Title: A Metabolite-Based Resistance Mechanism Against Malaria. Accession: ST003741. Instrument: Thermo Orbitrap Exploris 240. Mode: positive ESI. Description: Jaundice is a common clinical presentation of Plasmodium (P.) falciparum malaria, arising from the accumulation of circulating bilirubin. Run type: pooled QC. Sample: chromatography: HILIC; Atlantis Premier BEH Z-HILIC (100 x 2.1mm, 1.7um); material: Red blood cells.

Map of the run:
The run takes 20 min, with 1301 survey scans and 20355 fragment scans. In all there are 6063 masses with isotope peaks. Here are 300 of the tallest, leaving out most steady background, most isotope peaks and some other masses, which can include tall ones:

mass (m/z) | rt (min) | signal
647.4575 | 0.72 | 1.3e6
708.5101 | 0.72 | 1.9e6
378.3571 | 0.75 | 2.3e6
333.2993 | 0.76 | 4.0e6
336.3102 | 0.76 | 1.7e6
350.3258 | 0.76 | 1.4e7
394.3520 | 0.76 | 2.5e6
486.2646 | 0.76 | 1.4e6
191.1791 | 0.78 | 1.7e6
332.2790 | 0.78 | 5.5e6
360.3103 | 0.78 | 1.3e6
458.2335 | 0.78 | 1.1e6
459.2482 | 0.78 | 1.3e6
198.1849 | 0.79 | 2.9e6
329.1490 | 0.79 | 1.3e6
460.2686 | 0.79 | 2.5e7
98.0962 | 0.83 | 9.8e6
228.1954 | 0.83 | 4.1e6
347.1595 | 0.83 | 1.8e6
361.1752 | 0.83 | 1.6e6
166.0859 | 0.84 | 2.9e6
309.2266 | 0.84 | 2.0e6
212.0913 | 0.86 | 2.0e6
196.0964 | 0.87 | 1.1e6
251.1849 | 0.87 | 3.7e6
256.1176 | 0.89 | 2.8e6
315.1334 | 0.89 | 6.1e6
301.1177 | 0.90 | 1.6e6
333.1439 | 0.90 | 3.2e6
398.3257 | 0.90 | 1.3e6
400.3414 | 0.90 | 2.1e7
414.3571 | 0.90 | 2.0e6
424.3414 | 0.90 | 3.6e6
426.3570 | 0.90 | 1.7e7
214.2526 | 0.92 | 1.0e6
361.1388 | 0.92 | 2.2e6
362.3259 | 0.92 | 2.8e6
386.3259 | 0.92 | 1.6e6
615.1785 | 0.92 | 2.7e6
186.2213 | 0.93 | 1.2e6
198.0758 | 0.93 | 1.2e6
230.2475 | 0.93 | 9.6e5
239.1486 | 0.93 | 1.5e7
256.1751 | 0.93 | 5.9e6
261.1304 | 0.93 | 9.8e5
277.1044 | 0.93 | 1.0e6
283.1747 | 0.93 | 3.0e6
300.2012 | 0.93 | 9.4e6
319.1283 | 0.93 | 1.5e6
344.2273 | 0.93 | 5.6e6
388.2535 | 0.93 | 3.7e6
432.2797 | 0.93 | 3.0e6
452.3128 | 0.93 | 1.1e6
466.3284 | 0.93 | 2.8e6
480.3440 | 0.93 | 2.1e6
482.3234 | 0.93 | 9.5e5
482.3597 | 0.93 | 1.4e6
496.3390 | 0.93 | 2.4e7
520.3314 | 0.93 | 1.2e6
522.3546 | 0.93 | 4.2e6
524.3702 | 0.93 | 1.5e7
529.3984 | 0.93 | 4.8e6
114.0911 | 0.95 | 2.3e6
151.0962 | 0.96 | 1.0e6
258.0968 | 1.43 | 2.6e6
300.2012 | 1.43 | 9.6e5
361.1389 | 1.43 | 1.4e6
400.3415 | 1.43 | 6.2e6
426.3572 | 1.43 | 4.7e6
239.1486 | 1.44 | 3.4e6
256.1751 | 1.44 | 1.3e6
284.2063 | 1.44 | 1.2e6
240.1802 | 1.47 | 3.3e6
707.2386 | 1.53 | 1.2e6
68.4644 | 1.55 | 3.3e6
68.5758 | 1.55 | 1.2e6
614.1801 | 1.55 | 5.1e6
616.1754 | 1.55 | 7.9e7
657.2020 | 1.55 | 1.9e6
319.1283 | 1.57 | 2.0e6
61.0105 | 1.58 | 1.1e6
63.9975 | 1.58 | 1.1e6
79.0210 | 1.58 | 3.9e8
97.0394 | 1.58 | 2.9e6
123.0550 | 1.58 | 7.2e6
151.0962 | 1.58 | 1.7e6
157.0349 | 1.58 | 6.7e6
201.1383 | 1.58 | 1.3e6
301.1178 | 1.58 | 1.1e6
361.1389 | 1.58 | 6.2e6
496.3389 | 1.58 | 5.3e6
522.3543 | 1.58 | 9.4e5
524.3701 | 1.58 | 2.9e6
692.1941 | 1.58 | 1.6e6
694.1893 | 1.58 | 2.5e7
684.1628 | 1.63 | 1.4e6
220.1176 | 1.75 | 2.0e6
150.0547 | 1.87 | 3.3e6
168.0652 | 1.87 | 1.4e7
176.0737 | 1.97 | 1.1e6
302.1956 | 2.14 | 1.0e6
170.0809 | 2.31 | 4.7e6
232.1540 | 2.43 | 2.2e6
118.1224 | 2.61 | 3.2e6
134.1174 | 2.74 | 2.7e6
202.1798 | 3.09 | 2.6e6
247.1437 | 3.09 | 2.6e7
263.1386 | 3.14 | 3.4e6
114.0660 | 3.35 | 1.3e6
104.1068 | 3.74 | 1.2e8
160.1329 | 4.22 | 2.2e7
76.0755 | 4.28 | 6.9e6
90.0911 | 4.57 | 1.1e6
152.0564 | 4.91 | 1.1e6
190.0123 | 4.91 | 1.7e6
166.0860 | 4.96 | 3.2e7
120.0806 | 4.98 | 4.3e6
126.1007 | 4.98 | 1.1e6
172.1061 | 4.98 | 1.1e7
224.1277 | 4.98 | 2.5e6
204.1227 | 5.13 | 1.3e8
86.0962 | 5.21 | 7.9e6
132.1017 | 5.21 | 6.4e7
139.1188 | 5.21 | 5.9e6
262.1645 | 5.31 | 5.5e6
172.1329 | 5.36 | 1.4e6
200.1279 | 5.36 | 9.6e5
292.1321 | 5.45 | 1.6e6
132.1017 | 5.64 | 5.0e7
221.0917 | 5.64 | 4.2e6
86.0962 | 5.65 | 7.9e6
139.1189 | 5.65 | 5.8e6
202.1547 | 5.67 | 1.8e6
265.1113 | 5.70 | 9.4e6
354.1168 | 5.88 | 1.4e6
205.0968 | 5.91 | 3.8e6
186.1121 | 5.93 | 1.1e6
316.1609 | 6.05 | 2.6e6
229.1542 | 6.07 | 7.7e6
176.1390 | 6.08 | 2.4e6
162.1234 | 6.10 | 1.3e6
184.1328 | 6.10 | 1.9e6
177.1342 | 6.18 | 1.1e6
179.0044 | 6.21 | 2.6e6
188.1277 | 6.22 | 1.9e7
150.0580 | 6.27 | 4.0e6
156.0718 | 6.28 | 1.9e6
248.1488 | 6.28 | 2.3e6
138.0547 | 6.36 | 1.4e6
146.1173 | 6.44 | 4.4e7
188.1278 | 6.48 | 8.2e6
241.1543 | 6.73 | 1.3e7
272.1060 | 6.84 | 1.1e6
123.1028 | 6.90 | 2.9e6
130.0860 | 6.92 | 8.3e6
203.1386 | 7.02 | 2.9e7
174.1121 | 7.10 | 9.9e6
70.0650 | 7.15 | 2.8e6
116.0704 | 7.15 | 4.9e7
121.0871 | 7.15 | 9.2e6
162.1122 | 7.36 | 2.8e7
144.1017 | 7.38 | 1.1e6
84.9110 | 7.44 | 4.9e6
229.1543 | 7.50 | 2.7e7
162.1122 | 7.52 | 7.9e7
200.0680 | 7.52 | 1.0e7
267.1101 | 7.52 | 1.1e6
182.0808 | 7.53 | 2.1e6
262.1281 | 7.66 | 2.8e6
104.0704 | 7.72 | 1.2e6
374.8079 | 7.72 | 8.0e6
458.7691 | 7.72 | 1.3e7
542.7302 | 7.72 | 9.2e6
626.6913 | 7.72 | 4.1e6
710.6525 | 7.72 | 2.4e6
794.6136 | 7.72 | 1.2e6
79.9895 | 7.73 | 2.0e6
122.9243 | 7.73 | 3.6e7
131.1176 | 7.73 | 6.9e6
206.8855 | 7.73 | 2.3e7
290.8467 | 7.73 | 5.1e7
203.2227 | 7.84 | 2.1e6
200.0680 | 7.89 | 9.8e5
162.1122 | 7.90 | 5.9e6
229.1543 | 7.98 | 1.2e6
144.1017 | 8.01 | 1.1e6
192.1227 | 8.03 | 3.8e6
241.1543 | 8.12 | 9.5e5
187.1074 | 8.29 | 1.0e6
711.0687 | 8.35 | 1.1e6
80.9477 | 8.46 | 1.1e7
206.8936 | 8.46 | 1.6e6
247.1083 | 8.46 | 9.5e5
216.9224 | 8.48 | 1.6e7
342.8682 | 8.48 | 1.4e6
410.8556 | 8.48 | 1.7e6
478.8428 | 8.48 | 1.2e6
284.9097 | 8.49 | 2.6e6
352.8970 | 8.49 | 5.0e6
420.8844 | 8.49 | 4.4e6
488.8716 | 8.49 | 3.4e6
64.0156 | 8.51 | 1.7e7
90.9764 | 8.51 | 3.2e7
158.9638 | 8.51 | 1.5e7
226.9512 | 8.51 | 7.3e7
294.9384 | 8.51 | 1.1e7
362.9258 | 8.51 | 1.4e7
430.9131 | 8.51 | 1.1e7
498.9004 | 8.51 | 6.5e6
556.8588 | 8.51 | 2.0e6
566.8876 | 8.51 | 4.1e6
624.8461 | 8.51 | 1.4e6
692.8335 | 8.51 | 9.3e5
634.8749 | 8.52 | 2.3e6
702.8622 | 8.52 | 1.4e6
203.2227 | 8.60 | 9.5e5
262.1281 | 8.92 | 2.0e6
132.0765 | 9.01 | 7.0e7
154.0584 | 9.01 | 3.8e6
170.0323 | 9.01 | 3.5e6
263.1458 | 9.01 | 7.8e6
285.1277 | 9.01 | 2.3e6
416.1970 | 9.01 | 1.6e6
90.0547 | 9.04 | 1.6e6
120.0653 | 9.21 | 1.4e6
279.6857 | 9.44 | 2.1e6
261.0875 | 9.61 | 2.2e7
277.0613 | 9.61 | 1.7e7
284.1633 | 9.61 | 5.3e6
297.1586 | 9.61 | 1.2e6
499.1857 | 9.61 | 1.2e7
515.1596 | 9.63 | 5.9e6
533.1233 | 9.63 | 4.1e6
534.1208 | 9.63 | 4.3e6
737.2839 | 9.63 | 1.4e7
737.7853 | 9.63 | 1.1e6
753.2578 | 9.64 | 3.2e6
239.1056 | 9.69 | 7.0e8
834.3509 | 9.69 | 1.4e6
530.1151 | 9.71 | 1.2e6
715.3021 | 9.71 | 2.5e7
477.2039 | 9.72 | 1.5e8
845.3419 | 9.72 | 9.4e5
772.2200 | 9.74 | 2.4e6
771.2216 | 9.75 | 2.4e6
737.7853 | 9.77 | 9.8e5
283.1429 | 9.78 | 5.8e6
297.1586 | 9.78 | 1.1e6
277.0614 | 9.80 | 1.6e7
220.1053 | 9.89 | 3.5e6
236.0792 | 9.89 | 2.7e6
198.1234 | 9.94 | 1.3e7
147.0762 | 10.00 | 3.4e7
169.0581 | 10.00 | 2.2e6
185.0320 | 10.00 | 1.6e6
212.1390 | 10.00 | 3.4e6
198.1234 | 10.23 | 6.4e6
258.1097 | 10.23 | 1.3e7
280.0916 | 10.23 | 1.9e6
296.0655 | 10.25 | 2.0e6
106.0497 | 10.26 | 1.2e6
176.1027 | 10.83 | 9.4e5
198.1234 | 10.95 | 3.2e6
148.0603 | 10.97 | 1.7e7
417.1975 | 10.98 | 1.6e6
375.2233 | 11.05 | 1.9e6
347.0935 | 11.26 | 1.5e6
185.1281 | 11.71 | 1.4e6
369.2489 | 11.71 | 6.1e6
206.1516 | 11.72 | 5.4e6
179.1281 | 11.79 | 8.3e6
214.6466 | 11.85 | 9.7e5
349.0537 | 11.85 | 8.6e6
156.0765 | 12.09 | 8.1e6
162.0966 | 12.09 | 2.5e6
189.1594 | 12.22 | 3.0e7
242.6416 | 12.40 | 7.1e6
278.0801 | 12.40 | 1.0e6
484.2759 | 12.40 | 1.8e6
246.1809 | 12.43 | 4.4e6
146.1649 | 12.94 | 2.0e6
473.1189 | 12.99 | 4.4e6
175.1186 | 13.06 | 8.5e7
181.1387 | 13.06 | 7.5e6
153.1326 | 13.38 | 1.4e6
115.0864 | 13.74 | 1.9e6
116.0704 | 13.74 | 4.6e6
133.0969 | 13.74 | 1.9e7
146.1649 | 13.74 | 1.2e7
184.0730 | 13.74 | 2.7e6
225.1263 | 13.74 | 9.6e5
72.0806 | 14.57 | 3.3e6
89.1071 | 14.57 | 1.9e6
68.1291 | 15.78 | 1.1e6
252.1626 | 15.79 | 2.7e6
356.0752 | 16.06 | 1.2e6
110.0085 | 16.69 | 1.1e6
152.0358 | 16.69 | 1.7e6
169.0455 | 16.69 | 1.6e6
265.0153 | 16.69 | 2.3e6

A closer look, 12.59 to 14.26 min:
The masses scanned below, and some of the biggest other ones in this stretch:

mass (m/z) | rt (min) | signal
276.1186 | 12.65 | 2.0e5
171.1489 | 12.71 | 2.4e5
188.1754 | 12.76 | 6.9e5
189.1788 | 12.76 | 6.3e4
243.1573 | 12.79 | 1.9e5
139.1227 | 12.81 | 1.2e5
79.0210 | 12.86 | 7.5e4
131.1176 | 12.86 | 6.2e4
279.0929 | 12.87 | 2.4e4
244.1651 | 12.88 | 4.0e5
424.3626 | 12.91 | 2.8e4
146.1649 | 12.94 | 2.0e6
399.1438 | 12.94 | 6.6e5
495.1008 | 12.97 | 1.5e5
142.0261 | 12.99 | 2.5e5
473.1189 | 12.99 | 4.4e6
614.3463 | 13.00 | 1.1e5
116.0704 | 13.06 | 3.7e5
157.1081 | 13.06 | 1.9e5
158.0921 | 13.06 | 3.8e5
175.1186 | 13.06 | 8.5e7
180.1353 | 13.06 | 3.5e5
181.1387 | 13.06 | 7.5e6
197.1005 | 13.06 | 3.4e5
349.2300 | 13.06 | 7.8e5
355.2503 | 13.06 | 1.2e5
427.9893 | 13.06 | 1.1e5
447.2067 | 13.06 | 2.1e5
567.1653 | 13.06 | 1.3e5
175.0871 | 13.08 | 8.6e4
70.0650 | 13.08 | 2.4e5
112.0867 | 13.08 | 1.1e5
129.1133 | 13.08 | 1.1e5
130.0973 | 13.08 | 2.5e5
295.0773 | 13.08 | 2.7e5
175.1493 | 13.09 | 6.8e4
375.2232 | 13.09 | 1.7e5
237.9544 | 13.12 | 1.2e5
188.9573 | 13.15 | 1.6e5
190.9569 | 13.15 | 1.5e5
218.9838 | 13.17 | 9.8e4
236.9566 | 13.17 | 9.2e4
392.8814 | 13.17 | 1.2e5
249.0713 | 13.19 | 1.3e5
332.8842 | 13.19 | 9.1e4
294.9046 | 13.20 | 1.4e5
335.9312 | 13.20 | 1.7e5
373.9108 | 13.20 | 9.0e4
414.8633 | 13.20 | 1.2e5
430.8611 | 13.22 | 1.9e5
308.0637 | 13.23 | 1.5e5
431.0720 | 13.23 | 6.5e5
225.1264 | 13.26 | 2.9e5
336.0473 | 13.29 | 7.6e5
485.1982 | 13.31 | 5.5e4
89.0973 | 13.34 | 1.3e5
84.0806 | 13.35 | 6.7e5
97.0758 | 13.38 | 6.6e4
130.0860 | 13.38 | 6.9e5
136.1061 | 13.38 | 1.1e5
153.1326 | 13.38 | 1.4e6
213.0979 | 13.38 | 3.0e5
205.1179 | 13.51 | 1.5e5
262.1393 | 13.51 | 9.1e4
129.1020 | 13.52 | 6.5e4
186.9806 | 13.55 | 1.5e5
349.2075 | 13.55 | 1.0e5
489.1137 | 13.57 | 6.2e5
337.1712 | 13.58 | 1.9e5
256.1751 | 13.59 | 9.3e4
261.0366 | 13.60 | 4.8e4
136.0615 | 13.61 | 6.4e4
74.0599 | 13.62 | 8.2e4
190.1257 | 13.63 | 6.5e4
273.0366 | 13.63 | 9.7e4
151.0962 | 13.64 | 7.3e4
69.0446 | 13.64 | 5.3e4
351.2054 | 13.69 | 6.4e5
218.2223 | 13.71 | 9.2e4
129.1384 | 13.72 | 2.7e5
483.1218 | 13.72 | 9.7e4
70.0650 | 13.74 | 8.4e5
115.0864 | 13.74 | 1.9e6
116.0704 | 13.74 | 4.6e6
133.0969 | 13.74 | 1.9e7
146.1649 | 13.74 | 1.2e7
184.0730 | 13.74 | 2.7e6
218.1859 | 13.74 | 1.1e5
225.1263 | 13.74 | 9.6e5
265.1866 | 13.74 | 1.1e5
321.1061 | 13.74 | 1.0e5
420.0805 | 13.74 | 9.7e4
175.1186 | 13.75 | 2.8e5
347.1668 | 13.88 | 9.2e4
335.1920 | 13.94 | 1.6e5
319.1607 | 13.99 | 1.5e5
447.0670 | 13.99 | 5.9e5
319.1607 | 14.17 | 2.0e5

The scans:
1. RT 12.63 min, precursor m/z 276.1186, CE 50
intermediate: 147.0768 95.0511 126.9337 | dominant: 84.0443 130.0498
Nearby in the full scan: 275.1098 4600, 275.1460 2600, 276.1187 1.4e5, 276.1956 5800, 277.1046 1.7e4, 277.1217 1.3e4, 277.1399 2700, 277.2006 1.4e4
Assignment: Ion formula C10H18N3O6+; adduct and structure open.
Assigned peaks: 84.0443 C4H6NO+; 130.0498 C5H8NO3+; 147.0768 C5H11N2O3+

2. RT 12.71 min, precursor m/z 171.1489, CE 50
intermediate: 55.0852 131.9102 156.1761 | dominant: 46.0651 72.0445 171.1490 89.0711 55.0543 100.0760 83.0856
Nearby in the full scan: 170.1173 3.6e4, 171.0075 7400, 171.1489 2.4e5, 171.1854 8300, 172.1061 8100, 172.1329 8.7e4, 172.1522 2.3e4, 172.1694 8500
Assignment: Likely 3-Cyclohexyl-1,1-dimethylurea, CN(C)C(=O)NC1CCCCC1 (C9H18N2O, [M+H]+). Class: Organic carbonic acids and derivatives.
Assigned peaks: 46.0651 C2H8N+; 55.0543 C4H7+; 72.0445 C3H6NO+; 83.0856 C6H11+; 89.0711 C3H9N2O+; 100.0760 C5H10NO+; 171.1490 C9H19N2O+ precursor
Possible structures for C9H18N2O [M+H]+ (probability): 3-Cyclohexyl-1,1-dimethylurea, CN(C)C(=O)NC1CCCCC1, p=0.90; something else, p=0.10

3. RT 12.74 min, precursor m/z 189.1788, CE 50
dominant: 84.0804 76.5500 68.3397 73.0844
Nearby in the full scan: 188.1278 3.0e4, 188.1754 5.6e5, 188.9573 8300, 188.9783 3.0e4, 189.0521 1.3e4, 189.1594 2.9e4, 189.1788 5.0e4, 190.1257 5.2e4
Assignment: Ion formula C9H22N3O+; adduct and structure open. What was isolated is the M+1 isotope of that ion. The spectrum may be mixed.

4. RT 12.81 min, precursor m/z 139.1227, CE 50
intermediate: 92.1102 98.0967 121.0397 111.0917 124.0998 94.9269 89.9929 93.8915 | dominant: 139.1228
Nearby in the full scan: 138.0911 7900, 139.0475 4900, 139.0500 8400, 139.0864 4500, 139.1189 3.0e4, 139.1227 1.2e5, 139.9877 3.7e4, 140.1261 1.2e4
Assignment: Ion formula C8H15N2+; adduct and structure open.

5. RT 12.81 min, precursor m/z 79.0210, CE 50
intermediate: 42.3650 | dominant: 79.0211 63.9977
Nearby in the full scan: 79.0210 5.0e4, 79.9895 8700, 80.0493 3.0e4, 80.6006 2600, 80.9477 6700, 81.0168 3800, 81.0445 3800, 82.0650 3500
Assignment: Likely Dimethyl sulfoxide, C[S+](C)[O-] (C2H6OS, [M+H]+). A better scan would help confirm this.
Possible structures for C2H6OS [M+H]+ (probability): Dimethyl sulfoxide, C[S+](C)[O-], p=0.84; something else, p=0.16

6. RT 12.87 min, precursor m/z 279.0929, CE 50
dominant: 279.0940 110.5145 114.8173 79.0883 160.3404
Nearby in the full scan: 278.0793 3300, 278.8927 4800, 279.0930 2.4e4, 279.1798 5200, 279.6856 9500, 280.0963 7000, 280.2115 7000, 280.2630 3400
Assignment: Best ion formula, uncertain: C18H16OP+. A better scan would help confirm this. Some main peaks are unassigned, so the spectrum may be mixed.

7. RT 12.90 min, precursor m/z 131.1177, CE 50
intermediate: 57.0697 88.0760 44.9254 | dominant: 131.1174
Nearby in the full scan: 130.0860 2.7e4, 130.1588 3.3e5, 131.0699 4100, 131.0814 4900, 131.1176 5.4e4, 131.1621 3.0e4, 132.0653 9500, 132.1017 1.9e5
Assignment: Ion C6H15N2O+, likely [M+H]+ of C6H14N2O; structure open.
Assigned peaks: 57.0697 C4H9+; 88.0760 C4H10NO+; 131.1174 C6H15N2O+ precursor

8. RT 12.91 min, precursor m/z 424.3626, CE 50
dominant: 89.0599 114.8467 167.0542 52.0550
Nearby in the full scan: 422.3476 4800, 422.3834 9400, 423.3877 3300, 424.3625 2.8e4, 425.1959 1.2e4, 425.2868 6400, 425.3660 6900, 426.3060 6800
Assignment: [M+NH4]+ of C22H46O6; a weak lead is Laureth-5, CCCCCCCCCCCCOCCOCCOCCOCCOCCO or something close to it.
Assigned peaks: 167.0542 C5H11O6+

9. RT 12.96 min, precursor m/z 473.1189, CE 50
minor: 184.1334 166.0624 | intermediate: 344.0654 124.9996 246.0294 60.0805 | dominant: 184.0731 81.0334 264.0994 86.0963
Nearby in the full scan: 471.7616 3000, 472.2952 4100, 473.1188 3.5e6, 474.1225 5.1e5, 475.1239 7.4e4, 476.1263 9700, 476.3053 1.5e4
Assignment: Ion C14H27N4O10P2+, likely [M+H]+ of C14H26N4O10P2; structure open.
Assigned peaks: 60.0805 C3H10N+; 81.0334 C5H5O+; 86.0963 C5H12N+; 124.9996 C2H6O4P+; 184.0731 C5H15NO4P+; 264.0994 C10H19NO5P+; 344.0654 C10H20NO8P2+
Possible structures for C14H26N4O10P2 [M+H]+ (probability): C[N+](C)(C)CCOP(=O)(O)OP(=O)([O-])OCC1OC(n2ccc(N)nc2=O)CC1O, p=0.31; something else, p=0.69

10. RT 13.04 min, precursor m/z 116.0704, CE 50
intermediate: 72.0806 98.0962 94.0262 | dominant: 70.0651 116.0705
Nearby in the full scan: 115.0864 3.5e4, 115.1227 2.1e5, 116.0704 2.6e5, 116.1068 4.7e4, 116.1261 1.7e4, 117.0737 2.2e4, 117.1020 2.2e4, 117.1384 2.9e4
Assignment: Ion formula C5H10NO2+; adduct and structure open. May be an in-source fragment.
Assigned peaks: 70.0651 C4H8N+; 72.0806 C4H10N+; 116.0705 C5H10NO2+ precursor

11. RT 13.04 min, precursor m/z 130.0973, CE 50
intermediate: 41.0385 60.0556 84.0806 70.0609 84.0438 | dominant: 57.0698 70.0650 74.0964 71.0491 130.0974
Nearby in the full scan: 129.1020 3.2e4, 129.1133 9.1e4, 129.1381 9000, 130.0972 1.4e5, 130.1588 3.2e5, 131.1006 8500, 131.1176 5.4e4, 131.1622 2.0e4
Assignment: Ion formula C5H12N3O+; adduct and structure open. May be an in-source fragment.
Assigned peaks: 41.0385 C3H5+; 57.0698 C4H9+; 70.0650 C4H8N+; 71.0491 C4H7O+; 74.0964 C4H12N+; 84.0438 C4H6NO+; 130.0974 C5H12N3O+ precursor

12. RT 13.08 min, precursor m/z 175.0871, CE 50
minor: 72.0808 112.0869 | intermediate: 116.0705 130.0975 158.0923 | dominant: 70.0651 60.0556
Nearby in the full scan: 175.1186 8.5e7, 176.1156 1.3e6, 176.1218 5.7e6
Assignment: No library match. No confident formula. The spectrum may be mixed.

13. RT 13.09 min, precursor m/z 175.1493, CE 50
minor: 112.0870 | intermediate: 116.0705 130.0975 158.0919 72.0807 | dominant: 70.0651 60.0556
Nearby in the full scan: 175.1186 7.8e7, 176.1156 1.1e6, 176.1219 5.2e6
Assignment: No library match. No confident formula. The spectrum may be mixed.

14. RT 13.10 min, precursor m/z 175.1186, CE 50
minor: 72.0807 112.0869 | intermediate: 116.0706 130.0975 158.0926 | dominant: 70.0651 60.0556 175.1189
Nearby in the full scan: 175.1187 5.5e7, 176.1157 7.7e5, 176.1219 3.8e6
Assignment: Level 2: Arginine | C6H14N4O2 | [M+H]+ | N=C(N)NCCCC(N)C(=O)O.
Assigned peaks: 70.0651 C4H8N+; 72.0807 C4H10N+; 112.0869 C5H10N3+; 116.0706 C5H10NO2+; 130.0975 C5H12N3O+; 158.0926 C6H12N3O2+; 175.1189 C6H15N4O2+ precursor

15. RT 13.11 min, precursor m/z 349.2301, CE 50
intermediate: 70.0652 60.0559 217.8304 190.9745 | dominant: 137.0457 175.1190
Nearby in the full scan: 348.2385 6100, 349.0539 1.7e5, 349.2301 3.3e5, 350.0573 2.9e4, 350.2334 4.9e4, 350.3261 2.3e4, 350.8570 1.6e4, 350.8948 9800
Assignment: Elutes with scan 14, and together they fit one molecule, C6H14N4O2, as [M+H]+ there and [2M+H]+ here. So this ion is probably C12H29N8O4+.
Assigned peaks: 70.0652 C4H8N+; 137.0457 C5H5N4O+; 175.1190 C6H15N4O2+

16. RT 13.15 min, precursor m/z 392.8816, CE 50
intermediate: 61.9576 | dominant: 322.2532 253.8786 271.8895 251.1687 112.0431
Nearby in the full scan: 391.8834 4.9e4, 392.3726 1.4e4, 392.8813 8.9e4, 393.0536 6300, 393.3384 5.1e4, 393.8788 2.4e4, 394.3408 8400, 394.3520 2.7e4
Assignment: Likely inorganic or metal-containing ion. A better scan would help confirm this.

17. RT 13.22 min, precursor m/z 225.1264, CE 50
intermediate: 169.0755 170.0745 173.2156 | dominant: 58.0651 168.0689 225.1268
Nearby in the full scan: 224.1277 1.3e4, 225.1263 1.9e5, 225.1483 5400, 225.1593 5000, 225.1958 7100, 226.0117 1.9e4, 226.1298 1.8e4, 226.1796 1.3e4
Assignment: Best ion formula, uncertain: C8H21N2O3S+.
Assigned peaks: 58.0651 C3H8N+; 168.0689 C5H14NO3S+; 225.1268 C8H21N2O3S+ precursor
Possible structures for C8H21N2O3S [M]+ (probability): 1-aminopropyl-dimethyl-(2-sulfopropyl)azanium, CCC(N)[N+](C)(C)CC(C)S(=O)(=O)O, p=0.07; 3-aminopropyl-dimethyl-(2-sulfopropyl)azanium, CC(C[N+](C)(C)CCCN)S(=O)(=O)O, p=0.03; something else, p=0.90

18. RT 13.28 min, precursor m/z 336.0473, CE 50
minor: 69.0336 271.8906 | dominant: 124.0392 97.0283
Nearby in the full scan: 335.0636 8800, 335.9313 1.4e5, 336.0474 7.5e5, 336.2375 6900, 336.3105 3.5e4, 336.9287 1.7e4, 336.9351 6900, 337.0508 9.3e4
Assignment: C11H14NO9P, seen as [M+H]+; assigned to nicotinate mononucleotide, O=C([O-])c1ccc[n+](C2OC(COP(=O)(O)O)C(O)C2O)c1. Class: Pyrimidine nucleotides.
Assigned peaks: 69.0336 C4H5O+; 97.0283 C5H5O2+; 124.0392 C6H6NO2+
Possible structures for C11H14NO9P [M+H]+ (probability): nicotinate mononucleotide, O=C([O-])c1ccc[n+](C2OC(COP(=O)(O)O)C(O)C2O)c1, p=0.95; something else, p=0.05

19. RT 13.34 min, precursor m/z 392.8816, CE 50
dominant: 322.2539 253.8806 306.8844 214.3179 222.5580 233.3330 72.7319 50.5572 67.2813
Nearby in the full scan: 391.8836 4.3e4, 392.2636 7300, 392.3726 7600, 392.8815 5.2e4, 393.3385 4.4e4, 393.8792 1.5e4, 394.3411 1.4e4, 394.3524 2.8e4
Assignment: Likely inorganic or metal-containing ion. A better scan would help confirm this. The spectrum may be mixed.

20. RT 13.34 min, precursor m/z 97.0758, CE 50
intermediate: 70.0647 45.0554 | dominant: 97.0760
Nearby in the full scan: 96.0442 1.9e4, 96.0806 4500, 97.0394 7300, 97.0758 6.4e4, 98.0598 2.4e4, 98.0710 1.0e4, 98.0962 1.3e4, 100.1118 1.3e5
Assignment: Ion formula C5H9N2+; adduct and structure open.
Assigned peaks: 70.0647 C4H8N+; 97.0760 C5H9N2+ precursor

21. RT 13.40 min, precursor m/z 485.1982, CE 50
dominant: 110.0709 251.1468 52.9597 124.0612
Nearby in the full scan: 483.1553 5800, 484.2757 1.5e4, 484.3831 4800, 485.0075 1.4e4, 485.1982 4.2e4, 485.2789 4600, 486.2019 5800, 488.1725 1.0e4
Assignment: Ion formula C19H29N6O9+; adduct and structure open. A better scan would help confirm this.
Assigned peaks: 110.0709 C5H8N3+; 251.1468 C7H19N6O4+

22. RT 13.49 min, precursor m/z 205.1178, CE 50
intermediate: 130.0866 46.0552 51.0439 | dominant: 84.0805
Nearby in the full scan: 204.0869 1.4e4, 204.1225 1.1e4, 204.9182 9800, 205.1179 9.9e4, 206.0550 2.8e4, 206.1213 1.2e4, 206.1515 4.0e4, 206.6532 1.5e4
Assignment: Ion C8H17N2O4+, likely [M+H]+ of C8H16N2O4; structure open.
Assigned peaks: 84.0805 C5H10N+; 130.0866 C6H12NO2+

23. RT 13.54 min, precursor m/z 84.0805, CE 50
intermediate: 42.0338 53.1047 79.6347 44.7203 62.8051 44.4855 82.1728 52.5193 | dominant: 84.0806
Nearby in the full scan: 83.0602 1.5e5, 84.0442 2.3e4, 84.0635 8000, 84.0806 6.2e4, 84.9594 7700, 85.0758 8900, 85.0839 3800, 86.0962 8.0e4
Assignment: Ion formula C5H10N+; adduct and structure open. A better scan would help confirm this.

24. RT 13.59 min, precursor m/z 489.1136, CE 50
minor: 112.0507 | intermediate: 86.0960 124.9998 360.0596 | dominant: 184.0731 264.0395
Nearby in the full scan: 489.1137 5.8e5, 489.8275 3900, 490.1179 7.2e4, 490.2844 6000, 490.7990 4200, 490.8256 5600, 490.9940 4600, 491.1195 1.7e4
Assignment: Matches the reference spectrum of Citicoline. Formula C14H27N4O11P2, ion [M]+, structure C[N+](C)(C)CCOP(=O)(O)OP(=O)(O)OCC1OC(n2ccc(N)nc2=O)C(O)C1O.
Assigned peaks: 86.0960 C5H12N+; 112.0507 C4H6N3O+; 124.9998 C2H6O4P+; 184.0731 C5H15NO4P+ phosphocholine head group

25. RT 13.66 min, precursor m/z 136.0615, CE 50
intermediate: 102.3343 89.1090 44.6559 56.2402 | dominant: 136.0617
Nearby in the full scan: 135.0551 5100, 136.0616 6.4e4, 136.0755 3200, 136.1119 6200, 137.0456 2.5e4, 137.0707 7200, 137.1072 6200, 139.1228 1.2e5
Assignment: Best ion formula, uncertain: C5H6N5+. A better scan would help confirm this.

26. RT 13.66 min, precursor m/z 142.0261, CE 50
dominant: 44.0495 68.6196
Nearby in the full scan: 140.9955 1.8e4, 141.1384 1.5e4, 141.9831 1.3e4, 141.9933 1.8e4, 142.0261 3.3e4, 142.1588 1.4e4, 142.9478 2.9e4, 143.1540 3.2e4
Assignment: Ion formula C2H9NO4P+; adduct and structure open. A better scan would help confirm this. The spectrum may be mixed.
Assigned peaks: 44.0495 C2H6N+
Possible structures for C2H8NO4P [M+H]+ (probability): Ethanolamine phosphate, NCCOP(=O)(O)O, p=0.14; something else, p=0.86

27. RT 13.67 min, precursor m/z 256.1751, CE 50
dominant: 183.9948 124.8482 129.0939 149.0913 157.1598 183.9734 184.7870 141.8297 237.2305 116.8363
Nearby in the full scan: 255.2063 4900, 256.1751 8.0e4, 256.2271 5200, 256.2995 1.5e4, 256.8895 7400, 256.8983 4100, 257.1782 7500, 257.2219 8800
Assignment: Best ion formula, uncertain: C10H26NO6+. Another ion of the same compound would help confirm this. Some main peaks are unassigned, so the spectrum may be mixed.

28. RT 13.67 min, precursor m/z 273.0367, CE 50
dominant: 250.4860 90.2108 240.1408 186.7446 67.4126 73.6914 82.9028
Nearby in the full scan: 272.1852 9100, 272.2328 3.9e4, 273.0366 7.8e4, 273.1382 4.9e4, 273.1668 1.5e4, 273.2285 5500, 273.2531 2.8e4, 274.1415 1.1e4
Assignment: Ion formula C7H14O9P+; adduct and structure open. A better scan would help confirm this. Some main peaks are unassigned, so the spectrum may be mixed. The spectrum may be mixed.

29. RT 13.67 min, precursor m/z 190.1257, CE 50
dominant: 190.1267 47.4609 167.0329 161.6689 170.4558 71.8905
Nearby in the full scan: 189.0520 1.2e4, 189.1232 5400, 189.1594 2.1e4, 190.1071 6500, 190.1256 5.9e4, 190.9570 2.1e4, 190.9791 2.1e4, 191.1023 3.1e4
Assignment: Ion formula C9H20NOS+; adduct and structure open. A better scan would help confirm this. Some main peaks are unassigned, so the spectrum may be mixed.

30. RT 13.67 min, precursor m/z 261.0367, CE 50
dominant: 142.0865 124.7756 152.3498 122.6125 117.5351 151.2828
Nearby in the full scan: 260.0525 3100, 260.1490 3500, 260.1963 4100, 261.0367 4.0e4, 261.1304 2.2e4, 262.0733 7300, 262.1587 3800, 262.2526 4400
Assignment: Best ion formula, uncertain: C6H14O9P+. Another ion of the same compound would help confirm this. Some main peaks are unassigned, so the spectrum may be mixed.

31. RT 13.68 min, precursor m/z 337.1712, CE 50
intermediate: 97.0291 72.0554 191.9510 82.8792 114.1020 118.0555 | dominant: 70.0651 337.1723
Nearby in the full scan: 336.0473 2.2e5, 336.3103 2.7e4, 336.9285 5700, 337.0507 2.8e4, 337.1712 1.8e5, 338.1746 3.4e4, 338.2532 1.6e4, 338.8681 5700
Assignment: Ion C12H25N4O7+, likely [M+H]+ of C12H24N4O7; structure open. A better scan would help confirm this.
Assigned peaks: 70.0651 C4H8N+; 97.0291 C5H5O2+; 114.1020 C5H12N3+; 337.1723 C12H25N4O7+ precursor

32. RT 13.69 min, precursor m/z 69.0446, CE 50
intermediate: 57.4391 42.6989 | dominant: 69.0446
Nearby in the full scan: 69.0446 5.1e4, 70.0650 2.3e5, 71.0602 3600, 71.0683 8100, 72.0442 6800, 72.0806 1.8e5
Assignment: Ion formula C3H5N2+; adduct and structure open. May be an in-source fragment.

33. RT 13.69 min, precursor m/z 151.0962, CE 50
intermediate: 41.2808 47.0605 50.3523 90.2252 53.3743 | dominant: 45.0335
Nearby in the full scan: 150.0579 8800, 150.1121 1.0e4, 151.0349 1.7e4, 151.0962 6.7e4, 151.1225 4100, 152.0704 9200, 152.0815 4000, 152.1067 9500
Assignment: Ion formula C6H15O4+; adduct and structure open. A better scan would help confirm this. Some main peaks are unassigned, so the spectrum may be mixed.

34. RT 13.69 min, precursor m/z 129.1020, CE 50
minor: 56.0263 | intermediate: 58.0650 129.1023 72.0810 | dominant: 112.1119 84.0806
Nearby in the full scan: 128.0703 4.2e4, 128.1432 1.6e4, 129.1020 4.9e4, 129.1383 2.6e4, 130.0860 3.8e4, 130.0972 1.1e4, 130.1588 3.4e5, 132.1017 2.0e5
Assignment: Ion C6H13N2O+, likely [M+H]+ of C6H12N2O; structure open.

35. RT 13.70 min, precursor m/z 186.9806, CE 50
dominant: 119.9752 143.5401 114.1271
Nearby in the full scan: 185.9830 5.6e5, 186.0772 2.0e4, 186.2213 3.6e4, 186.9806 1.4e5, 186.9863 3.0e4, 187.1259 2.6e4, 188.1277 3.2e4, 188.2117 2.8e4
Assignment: Likely inorganic or metal-containing ion. A better scan would help confirm this.

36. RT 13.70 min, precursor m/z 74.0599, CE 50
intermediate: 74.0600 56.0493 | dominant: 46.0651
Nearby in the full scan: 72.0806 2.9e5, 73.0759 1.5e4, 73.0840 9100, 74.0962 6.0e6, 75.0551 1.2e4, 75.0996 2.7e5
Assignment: [M+H]+ of C3H7NO; best candidate, uncertain: Dimethylformamide, CN(C)C=O. The spectrum may be mixed.
Assigned peaks: 46.0651 C2H8N+; 56.0493 C3H6N+; 74.0600 C3H8NO+ precursor
Possible structures for C3H7NO [M+H]+ (probability): Dimethylformamide, CN(C)C=O, p=0.53; N-Methylacetamide, CNC(C)=O, p=0.13; Aminoacetone, CC(=O)CN, p=0.04; Propanamide, CCC(N)=O, p=0.03; something else, p=0.27

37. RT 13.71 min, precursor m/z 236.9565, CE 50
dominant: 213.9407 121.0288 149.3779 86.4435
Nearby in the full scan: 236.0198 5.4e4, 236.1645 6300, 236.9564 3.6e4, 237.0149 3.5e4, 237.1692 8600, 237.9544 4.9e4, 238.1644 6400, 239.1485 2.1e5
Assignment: Likely inorganic or metal-containing ion. A better scan would help confirm this. The spectrum may be mixed.

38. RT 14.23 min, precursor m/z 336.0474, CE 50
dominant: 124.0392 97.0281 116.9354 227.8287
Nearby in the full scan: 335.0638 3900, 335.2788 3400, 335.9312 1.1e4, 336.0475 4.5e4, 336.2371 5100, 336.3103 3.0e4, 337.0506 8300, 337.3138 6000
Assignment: Likely nicotinate mononucleotide, O=C([O-])c1ccc[n+](C2OC(COP(=O)(O)O)C(O)C2O)c1 (C11H14NO9P, [M+H]+). The spectrum may be mixed.
Assigned peaks: 97.0281 C5H5O2+; 124.0392 C6H6NO2+
Possible structures for C11H14NO9P [M+H]+ (probability): nicotinate mononucleotide, O=C([O-])c1ccc[n+](C2OC(COP(=O)(O)O)C(O)C2O)c1, p=0.90; something else, p=0.10

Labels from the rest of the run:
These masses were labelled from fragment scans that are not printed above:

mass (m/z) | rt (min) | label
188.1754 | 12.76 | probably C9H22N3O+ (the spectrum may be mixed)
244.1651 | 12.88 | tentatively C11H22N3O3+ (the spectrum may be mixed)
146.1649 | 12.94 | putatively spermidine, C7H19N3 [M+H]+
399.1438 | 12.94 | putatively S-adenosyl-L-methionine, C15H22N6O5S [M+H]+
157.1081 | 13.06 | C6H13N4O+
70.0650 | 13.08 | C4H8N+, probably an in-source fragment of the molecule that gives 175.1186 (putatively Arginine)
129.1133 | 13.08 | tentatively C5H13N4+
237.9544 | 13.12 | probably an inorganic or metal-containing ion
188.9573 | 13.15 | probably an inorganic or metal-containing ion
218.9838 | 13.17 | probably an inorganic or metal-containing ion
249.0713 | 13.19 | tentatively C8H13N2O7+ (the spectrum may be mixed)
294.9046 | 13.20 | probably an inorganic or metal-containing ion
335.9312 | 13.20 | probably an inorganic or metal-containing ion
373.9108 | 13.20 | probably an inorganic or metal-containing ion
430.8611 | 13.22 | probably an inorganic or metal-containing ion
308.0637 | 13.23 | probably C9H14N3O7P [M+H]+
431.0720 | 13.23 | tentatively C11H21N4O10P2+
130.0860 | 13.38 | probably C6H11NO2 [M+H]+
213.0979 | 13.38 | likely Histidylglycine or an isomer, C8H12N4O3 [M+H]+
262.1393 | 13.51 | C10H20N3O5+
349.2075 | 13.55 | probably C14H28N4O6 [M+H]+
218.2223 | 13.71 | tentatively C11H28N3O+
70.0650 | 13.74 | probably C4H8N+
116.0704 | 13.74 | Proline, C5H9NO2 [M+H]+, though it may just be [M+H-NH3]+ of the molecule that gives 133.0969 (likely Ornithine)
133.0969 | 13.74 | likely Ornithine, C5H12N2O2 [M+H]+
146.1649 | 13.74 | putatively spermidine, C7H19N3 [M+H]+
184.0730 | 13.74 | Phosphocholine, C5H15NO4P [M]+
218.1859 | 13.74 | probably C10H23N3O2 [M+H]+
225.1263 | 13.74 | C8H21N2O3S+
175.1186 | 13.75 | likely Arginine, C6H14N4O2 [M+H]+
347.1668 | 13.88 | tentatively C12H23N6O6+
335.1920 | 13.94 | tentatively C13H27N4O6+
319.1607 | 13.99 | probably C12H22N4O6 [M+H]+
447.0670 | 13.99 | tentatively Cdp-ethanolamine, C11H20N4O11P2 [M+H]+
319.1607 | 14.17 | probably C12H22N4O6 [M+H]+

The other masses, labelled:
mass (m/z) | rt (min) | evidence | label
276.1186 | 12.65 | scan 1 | C10H18N3O6+
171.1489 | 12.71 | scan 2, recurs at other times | likely 3-Cyclohexyl-1,1-dimethylurea, C9H18N2O [M+H]+ (perhaps background, or a peak's tail)
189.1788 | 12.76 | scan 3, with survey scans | probably an isotope peak of 188.1754
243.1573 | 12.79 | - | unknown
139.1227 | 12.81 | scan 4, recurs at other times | probably C8H15N2+ (perhaps background, or a peak's tail)
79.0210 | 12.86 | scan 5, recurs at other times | likely Dimethyl sulfoxide, C2H6OS [M+H]+, usually a lab contaminant (perhaps background, or a peak's tail)
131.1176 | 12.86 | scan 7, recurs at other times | probably C6H14N2O [M+H]+ (perhaps background, or a peak's tail)
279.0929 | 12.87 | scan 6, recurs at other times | tentatively C18H16OP+ (the spectrum may be mixed) (perhaps background, or a peak's tail)
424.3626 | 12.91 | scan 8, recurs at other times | tentatively Laureth-5 or an isomer, C22H46O6 [M+NH4]+, usually a lab contaminant (perhaps background, or a peak's tail)
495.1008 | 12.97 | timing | probably [M+Na]+ of the molecule that gives 473.1189 (C14H26N4O10P2)
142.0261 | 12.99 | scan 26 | probably C2H9NO4P+ (the spectrum may be mixed)
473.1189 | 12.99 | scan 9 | probably C14H26N4O10P2 [M+H]+
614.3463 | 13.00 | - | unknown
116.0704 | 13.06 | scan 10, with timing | C5H10NO2+, probably an in-source fragment of the molecule that gives 175.1186 (putatively Arginine)
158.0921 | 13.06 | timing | probably [M+H-NH3]+ of the molecule that gives 175.1186 (putatively Arginine)
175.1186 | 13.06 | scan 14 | putatively Arginine, C6H14N4O2 [M+H]+
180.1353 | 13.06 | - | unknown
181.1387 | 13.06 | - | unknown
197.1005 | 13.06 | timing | probably [M+Na]+ of the molecule that gives 175.1186 (putatively Arginine)
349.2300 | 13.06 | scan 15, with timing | probably [2M+H]+ of the molecule that gives 175.1186 (putatively Arginine)
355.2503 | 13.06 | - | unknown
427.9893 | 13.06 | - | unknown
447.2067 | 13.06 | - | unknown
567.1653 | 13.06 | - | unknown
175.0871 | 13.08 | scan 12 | unknown
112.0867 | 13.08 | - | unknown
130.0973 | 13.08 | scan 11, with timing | C5H12N3O+, probably an in-source fragment of the molecule that gives 175.1186 (putatively Arginine)
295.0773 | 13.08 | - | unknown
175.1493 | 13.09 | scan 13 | unknown
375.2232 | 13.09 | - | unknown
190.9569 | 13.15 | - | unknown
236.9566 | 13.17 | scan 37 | probably an inorganic or metal-containing ion
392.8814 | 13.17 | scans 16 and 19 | probably an inorganic or metal-containing ion
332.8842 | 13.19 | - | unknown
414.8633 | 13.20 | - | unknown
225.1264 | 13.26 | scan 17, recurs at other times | tentatively C8H21N2O3S+ (perhaps background, or a peak's tail)
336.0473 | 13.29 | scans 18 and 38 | nicotinate mononucleotide, C11H14NO9P [M+H]+
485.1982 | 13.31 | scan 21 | probably C19H29N6O9+
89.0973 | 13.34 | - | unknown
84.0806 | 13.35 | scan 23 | probably C5H10N+
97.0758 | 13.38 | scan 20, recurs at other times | C5H9N2+ (perhaps background, or a peak's tail)
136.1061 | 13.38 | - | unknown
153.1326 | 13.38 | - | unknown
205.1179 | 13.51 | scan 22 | probably C8H16N2O4 [M+H]+
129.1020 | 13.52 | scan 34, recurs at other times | probably C6H12N2O [M+H]+ (perhaps background, or a peak's tail)
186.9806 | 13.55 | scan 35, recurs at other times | probably an inorganic or metal-containing ion (perhaps background, or a peak's tail)
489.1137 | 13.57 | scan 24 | putatively Citicoline, C14H27N4O11P2 [M]+
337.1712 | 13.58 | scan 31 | probably C12H24N4O7 [M+H]+
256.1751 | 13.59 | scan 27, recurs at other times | tentatively C10H26NO6+ (the spectrum may be mixed) (perhaps background, or a peak's tail)
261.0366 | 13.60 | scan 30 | tentatively C6H14O9P+ (the spectrum may be mixed)
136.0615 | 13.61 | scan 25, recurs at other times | tentatively C5H6N5+ (perhaps background, or a peak's tail)
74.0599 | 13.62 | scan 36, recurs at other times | tentatively Dimethylformamide, C3H7NO [M+H]+ (the spectrum may be mixed), usually a lab contaminant (perhaps background, or a peak's tail)
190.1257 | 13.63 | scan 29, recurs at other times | probably C9H20NOS+ (the spectrum may be mixed) (perhaps background, or a peak's tail)
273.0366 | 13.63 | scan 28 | probably C7H14O9P+ (the spectrum may be mixed)
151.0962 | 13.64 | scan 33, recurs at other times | probably C6H15O4+ (the spectrum may be mixed) (perhaps background, or a peak's tail)
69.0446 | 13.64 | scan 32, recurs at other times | probably C3H5N2+ (perhaps background, or a peak's tail)
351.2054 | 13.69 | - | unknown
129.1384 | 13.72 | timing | probably [M+H-NH3]+ of the molecule that gives 146.1649 (putatively spermidine)
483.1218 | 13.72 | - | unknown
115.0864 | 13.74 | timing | probably [M+H-H2O]+ of the molecule that gives 133.0969 (likely Ornithine)
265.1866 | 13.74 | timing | probably [2M+H]+ of the molecule that gives 133.0969 (likely Ornithine)
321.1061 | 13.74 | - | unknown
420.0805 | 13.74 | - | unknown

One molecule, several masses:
- At 12.99 min, 2 masses probably come from one molecule, C14H26N4O10P2: 473.1189 [M+H]+ and 495.1008 [M+Na]+.
- At 13.06 min, 7 masses probably come from one molecule, putatively Arginine (C6H14N4O2): 175.1186 [M+H]+, 197.1005 [M+Na]+, 349.2300 [2M+H]+, 158.0921 [M+H-NH3]+, 70.0650 fragment, 116.0704 fragment and 130.0973 fragment.
- At 13.74 min, 3 masses probably come from one molecule, likely Ornithine (C5H12N2O2): 133.0969 [M+H]+, 115.0864 [M+H-H2O]+ and 265.1866 [2M+H]+.
- At 13.74 min, 2 masses probably come from one molecule, putatively spermidine (C7H19N3): 146.1649 [M+H]+ and 129.1384 [M+H-NH3]+.